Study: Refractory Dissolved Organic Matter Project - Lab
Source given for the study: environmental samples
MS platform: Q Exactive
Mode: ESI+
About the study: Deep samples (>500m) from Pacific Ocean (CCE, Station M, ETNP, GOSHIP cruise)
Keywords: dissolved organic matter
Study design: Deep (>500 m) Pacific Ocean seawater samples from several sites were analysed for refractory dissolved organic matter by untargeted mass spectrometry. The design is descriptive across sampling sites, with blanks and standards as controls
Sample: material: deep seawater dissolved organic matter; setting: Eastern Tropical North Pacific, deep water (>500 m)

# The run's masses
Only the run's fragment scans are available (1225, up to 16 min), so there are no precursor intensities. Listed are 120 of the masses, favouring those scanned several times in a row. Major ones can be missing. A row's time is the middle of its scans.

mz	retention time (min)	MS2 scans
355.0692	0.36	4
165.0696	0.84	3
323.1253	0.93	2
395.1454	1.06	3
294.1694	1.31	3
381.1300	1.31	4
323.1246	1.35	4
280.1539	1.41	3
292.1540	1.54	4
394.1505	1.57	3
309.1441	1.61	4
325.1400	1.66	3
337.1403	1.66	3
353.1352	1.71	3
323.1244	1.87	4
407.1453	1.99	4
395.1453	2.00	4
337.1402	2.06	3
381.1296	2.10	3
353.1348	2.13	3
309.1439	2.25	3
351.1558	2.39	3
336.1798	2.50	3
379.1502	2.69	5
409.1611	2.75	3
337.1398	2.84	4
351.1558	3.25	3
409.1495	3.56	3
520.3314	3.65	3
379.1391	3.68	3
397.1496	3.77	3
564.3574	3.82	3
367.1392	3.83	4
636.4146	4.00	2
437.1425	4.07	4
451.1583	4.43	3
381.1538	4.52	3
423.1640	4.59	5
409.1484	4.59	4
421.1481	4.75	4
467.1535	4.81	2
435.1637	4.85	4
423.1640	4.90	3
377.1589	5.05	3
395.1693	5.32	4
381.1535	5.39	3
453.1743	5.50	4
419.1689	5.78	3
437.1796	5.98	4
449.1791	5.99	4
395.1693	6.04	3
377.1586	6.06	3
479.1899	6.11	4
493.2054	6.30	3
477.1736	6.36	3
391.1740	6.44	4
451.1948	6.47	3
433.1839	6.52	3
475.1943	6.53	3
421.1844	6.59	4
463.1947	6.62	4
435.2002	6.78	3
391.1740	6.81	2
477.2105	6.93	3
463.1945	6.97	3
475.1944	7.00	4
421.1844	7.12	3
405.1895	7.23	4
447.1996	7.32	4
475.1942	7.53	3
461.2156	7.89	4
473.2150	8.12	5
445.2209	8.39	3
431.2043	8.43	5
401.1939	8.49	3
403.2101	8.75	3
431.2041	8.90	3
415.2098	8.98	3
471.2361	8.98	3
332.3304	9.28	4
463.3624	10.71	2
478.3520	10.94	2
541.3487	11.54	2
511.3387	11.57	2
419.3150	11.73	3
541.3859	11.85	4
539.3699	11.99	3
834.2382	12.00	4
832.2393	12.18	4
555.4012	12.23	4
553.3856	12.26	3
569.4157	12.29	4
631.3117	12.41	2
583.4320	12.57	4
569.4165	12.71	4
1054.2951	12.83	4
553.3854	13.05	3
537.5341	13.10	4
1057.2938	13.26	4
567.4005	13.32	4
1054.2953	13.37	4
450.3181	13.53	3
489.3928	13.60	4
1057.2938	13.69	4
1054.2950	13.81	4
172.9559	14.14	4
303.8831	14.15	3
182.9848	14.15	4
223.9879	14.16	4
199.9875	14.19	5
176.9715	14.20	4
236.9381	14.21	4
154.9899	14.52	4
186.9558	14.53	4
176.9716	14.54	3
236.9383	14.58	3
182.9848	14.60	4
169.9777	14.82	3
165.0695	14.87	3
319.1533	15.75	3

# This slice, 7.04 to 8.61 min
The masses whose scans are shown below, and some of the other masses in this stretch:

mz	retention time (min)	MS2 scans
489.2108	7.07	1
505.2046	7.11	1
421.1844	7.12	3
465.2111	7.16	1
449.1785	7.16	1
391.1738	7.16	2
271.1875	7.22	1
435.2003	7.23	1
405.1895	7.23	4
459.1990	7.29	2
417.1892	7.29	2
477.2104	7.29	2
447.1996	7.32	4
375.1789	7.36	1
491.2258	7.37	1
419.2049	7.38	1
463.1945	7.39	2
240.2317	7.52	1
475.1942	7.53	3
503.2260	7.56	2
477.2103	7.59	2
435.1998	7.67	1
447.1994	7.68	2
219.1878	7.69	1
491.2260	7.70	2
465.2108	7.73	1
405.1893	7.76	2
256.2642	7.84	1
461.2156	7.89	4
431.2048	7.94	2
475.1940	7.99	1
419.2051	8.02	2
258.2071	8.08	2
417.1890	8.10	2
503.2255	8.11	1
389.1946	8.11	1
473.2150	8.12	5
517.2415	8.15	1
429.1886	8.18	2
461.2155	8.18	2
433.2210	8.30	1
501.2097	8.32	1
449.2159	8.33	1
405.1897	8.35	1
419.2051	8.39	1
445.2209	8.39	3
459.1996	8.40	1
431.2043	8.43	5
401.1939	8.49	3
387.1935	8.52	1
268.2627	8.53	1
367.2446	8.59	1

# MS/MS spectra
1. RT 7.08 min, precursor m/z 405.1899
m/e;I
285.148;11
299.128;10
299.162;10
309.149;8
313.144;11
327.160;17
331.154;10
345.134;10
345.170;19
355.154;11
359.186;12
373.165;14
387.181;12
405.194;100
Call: Not annotated.

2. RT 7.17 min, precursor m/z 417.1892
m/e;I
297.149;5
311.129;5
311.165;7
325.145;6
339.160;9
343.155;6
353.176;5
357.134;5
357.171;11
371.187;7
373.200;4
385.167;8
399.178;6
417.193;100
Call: Precursor loses H2O to 399.178.

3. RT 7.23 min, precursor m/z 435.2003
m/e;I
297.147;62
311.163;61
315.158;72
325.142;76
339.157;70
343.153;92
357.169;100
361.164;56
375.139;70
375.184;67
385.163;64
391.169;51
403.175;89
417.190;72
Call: Likely formula C23H30O8 ([M+H]+, ion C23H31O8+).
Peak formulas, by exact mass: m/z 417.190 C23H29O7+ (H2O lost); m/z 403.175 C22H27O7+ (CH4O lost); m/z 385.163 C22H25O6+; m/z 361.164 C20H25O6+ (C3H6O2 lost); m/z 357.169 C21H25O5+ (C2H6O3 lost); m/z 343.153 C20H23O5+ (C3H8O3 lost); m/z 339.157 C21H23O4+; m/z 325.142 C20H21O4+; m/z 315.158 C19H23O4+ (C4H8O4 lost); m/z 311.163 C20H23O3+ (C3H8O5 lost); m/z 297.147 C19H21O3+ (C4H10O5 lost)

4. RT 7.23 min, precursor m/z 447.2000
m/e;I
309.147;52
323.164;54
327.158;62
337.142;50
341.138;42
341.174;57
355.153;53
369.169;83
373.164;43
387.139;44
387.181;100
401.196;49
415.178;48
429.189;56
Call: Precursor loses H2O to 429.189.

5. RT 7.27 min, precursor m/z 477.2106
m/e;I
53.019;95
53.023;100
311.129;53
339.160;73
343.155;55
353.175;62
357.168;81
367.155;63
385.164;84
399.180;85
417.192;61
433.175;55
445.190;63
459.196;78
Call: The ion is C25H33O9+. This scan alone may not settle the call.

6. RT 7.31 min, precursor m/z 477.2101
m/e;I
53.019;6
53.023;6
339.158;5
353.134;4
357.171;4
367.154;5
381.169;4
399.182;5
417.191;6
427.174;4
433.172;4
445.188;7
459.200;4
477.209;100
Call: The ion is C25H33O9+. This scan alone may not settle the call.

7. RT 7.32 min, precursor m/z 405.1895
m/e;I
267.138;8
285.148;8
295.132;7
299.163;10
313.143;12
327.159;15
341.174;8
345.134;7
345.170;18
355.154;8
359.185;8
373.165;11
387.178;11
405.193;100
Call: Precursor loses H2O to 387.178.

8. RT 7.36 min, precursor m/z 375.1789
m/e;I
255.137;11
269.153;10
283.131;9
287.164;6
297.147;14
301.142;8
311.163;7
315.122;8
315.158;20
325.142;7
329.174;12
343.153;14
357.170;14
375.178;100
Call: The ion is C21H27O6+.
Peak formulas, by exact mass: m/z 375.178 C21H27O6+ (precursor); m/z 357.170 C21H25O5+ (H2O lost); m/z 343.153 C20H23O5+ (CH4O lost); m/z 329.174 C20H25O4+ (CH2O2 lost); m/z 325.142 C20H21O4+; m/z 315.158 C19H23O4+ (C2H4O2 lost); m/z 315.122 C18H19O5+ (C3H8O lost); m/z 311.163 C20H23O3+ (CH2O2 + H2O lost); m/z 301.142 C18H21O4+ (C3H6O2 lost); m/z 297.147 C19H21O3+ (C2H6O3 lost); m/z 287.164 C18H23O3+ (C3H4O3 lost); m/z 283.131 C18H19O3+ (C3H8O3 lost); m/z 269.153 C18H21O2+ (C3H6O4 lost); m/z 255.137 C17H19O2+ (C4H8O4 lost)

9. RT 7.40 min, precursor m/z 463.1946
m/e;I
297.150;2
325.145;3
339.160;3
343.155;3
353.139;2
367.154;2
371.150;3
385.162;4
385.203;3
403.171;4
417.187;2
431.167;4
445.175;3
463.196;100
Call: The ion is C24H31O9+. This scan alone may not settle the call.

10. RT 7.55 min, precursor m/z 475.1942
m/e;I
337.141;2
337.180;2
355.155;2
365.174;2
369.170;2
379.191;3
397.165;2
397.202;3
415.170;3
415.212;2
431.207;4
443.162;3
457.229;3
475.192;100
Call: Tentative composition C25H31O9+. Another ion of the same compound would help confirm this.

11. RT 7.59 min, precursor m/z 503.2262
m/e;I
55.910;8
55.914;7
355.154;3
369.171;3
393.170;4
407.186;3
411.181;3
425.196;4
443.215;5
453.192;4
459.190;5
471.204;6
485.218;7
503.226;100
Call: Tentative composition C27H35O9+.

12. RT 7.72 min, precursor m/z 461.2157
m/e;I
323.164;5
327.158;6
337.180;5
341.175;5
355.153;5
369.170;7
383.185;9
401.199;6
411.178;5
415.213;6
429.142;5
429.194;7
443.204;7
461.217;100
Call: Tentative composition C25H33O8+.
Peak formulas, by exact mass: m/z 461.217 C25H33O8+ (precursor); m/z 443.204 C25H31O7+ (H2O lost); m/z 411.178 C24H27O6+; m/z 383.185 C23H27O5+ (C2H6O3 lost); m/z 355.153 C21H23O5+ (C4H10O3 lost); m/z 341.175 C21H25O4+ (C4H8O4 lost); m/z 327.158 C20H23O4+ (C5H10O4 lost); m/z 323.164 C21H23O3+ (C4H10O5 lost)

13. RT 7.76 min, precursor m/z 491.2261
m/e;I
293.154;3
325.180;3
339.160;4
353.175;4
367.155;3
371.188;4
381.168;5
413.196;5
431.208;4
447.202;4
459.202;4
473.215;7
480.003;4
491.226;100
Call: Tentative composition C26H35O9+.

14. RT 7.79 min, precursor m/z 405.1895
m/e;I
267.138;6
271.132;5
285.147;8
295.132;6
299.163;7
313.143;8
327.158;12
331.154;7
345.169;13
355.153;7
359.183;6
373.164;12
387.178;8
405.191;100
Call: The ion is C22H29O7+.
Peak formulas, by exact mass: m/z 405.191 C22H29O7+ (precursor); m/z 387.178 C22H27O6+ (H2O lost); m/z 373.164 C21H25O6+ (CH4O lost); m/z 359.183 C21H27O5+ (CH2O2 lost); m/z 355.153 C21H23O5+; m/z 345.169 C20H25O5+ (C2H4O2 lost); m/z 331.154 C19H23O5+ (C3H6O2 lost); m/z 327.158 C20H23O4+ (C2H6O3 lost); m/z 313.143 C19H21O4+ (C3H8O3 lost); m/z 299.163 C19H23O3+ (C3H6O4 lost); m/z 295.132 C19H19O3+; m/z 285.147 C18H21O3+ (C4H8O4 lost); m/z 271.132 C17H19O3+ (C5H10O4 lost)

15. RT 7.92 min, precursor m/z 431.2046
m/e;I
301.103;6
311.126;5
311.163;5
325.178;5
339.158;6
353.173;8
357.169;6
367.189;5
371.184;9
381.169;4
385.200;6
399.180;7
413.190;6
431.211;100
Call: Precursor loses CH2O2 to 385.200, C2H4O2 to 371.184. Ranked ion formulas (unconfirmed): C24H31O7+, score 0.87. The first would be C24H30O7 as [M+H]+. If C24H31O7+: assigned product ions: 399.180 C23H27O6+, 385.200 C23H29O5+, 381.169 C23H25O5+, 371.184 C22H27O5+, 367.189 C23H27O4+, 357.169 C21H25O5+, 353.173 C22H25O4+, 339.158 C21H23O4+, 325.178 C21H25O3+, 311.163 C20H23O3+, 311.126 C19H19O4+.

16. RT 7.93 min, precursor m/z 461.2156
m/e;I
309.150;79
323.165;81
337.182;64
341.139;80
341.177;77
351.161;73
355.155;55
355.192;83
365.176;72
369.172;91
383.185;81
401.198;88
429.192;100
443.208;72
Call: The ion is C25H33O8+. This scan alone may not settle the call.

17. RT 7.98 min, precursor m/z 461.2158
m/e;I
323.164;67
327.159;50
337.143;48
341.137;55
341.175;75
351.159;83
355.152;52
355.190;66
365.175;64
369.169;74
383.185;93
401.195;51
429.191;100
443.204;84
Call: Likely formula C25H32O8 ([M+H]+, ion C25H33O8+).
Peak formulas, by exact mass: m/z 443.204 C25H31O7+ (H2O lost); m/z 401.195 C23H29O6+ (C2H4O2 lost); m/z 383.185 C23H27O5+ (C2H6O3 lost); m/z 369.169 C22H25O5+ (C3H8O3 lost); m/z 365.175 C23H25O4+; m/z 355.190 C22H27O4+ (C3H6O4 lost); m/z 355.152 C21H23O5+ (C4H10O3 lost); m/z 351.159 C22H23O4+; m/z 341.175 C21H25O4+ (C4H8O4 lost); m/z 341.137 C20H21O5+ (C5H12O3 lost); m/z 327.159 C20H23O4+ (C5H10O4 lost)

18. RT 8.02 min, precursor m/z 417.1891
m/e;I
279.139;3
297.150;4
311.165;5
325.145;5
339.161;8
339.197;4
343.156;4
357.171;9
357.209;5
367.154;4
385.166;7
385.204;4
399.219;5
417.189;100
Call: Unknown.

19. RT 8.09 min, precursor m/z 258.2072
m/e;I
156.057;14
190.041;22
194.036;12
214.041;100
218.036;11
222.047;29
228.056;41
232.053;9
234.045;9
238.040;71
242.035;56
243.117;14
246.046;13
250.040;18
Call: The ion is C14H28NO3+. This scan alone may not settle the call.

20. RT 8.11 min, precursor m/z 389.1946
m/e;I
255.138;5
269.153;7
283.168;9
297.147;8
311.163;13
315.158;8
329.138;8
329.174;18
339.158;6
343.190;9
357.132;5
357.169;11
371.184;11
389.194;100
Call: The ion is C22H29O6+.
Peak formulas, by exact mass: m/z 389.194 C22H29O6+ (precursor); m/z 371.184 C22H27O5+ (H2O lost); m/z 357.169 C21H25O5+ (CH4O lost); m/z 343.190 C21H27O4+ (CH2O2 lost); m/z 339.158 C21H23O4+; m/z 329.174 C20H25O4+ (C2H4O2 lost); m/z 329.138 C19H21O5+ (C3H8O lost); m/z 315.158 C19H23O4+ (C3H6O2 lost); m/z 311.163 C20H23O3+ (C2H6O3 lost); m/z 297.147 C19H21O3+ (C3H8O3 lost); m/z 283.168 C19H23O2+ (C3H6O4 lost); m/z 269.153 C18H21O2+ (C4H8O4 lost)

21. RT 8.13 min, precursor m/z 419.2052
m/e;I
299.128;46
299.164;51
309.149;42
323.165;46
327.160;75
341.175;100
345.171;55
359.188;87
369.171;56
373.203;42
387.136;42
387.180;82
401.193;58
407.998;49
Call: Precursor loses H2O to 401.193. Ranked ion formulas (unconfirmed): C24H27N4O3+, score 0.09.

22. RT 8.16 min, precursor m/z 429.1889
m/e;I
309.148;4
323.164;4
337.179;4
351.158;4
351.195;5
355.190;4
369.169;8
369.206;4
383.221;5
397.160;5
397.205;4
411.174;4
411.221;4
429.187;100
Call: Tentative composition C24H29O7+.
Peak formulas, by exact mass: m/z 429.187 C24H29O7+ (precursor); m/z 369.169 C22H25O5+ (C2H4O2 lost); m/z 355.190 C22H27O4+ (C2H2O3 lost); m/z 351.195 C23H27O3+ (CH2O4 lost); m/z 351.158 C22H23O4+ (C2H6O3 lost); m/z 337.179 C22H25O3+ (C2H4O4 lost); m/z 323.164 C21H23O3+ (C3H6O4 lost); m/z 309.148 C20H21O3+ (C4H8O4 lost)

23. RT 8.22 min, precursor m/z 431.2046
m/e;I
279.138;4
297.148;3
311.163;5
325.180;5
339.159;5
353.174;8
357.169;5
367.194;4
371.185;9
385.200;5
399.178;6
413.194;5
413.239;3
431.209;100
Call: Precursor loses H2O to 413.194, CH4O to 399.178. Ranked ion formulas (unconfirmed): C23H28N4NaO3+, score 0.12.

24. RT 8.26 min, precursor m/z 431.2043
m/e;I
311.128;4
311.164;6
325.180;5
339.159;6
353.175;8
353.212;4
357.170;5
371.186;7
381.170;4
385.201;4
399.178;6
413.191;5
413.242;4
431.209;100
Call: Precursor loses CH4O to 399.178.

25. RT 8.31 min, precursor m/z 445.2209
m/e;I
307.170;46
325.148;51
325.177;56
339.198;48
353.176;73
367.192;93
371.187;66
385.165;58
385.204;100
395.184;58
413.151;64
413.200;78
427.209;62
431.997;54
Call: The ion is C25H33O7+. This scan alone may not settle the call.

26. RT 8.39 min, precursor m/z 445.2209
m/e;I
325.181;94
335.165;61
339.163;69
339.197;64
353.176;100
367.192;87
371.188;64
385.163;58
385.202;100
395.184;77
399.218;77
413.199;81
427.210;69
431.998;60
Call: The ion is C25H33O7+. This scan alone may not settle the call.

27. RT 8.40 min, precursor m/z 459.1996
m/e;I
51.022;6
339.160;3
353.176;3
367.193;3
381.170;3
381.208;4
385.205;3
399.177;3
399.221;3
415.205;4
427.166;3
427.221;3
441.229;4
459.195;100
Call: Precursor loses C2H4O2 to 399.177. Low-mass fragments fit 51.022 C4H3+.

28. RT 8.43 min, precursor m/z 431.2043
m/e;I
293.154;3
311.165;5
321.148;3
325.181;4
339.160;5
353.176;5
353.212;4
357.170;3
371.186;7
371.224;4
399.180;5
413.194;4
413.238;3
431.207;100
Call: The ion is C24H31O7+. This scan alone may not settle the call.

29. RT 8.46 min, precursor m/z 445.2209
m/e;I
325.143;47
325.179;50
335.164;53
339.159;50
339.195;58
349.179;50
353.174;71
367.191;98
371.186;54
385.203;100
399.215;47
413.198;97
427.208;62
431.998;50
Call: The ion is C25H33O7+. This scan alone may not settle the call.
Peak formulas, by exact mass: m/z 427.208 C25H31O6+ (H2O lost); m/z 399.215 C24H31O5+ (CH2O2 lost); m/z 353.174 C22H25O4+ (C3H8O3 lost); m/z 349.179 C23H25O3+; m/z 339.195 C22H27O3+ (C3H6O4 lost); m/z 339.159 C21H23O4+ (C4H10O3 lost); m/z 335.164 C22H23O3+; m/z 325.179 C21H25O3+ (C4H8O4 lost); m/z 325.143 C20H21O4+ (C5H12O3 lost)

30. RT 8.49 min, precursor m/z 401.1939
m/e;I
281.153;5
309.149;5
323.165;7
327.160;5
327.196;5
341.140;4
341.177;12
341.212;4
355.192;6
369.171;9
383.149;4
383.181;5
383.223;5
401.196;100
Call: Tentative composition C23H29O6+. May be an in-source fragment.

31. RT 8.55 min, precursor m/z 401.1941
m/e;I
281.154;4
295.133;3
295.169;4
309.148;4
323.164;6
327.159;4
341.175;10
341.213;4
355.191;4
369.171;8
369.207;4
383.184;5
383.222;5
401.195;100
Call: Tentative composition C23H29O6+. May be an in-source fragment.

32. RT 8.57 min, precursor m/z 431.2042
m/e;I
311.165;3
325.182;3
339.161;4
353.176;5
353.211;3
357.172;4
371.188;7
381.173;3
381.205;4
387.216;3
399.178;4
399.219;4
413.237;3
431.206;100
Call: Tentative composition C24H31O7+. This scan alone may not settle the call.

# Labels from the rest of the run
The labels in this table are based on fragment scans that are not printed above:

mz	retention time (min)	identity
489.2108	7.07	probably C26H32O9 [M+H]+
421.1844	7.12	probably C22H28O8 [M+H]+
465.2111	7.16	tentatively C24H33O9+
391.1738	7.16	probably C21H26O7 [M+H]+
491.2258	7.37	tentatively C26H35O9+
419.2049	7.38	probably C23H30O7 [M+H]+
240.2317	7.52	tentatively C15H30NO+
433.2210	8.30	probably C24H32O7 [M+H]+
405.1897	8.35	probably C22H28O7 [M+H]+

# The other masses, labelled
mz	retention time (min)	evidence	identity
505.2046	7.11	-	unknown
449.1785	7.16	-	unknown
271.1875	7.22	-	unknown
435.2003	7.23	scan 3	probably C23H30O8 [M+H]+
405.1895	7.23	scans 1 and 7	unknown
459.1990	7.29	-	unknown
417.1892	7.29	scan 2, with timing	probably [M+H-H2O]+ of the molecule that gives 435.2003 (C23H30O8)
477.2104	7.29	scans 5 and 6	probably C25H33O9+
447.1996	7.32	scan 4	unknown
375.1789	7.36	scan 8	C21H27O6+
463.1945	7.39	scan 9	probably C24H31O9+
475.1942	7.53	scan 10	tentatively C25H31O9+
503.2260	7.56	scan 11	tentatively C27H35O9+
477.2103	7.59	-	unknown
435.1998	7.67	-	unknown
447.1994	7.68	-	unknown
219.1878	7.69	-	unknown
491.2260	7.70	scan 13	tentatively C26H35O9+
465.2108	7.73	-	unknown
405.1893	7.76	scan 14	C22H29O7+
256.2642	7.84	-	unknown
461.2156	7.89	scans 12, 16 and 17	probably C25H32O8 [M+H]+
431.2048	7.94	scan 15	unknown
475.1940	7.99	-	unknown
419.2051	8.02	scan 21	unknown
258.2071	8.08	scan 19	probably C14H28NO3+
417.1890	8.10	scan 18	unknown
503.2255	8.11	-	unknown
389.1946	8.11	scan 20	C22H29O6+
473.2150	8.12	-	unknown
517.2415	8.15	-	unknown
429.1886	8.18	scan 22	tentatively C24H29O7+
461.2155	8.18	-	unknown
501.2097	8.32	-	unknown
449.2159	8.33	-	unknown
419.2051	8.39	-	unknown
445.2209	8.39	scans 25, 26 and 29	probably C25H33O7+
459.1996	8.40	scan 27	unknown
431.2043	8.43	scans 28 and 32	probably C24H31O7+
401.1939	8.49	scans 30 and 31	tentatively C23H29O6+
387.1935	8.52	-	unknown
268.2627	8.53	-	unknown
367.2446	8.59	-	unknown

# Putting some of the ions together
- At 7.23 min, 2 masses probably come from one molecule, C23H30O8: 435.2003 [M+H]+ and 417.1892 [M+H-H2O]+.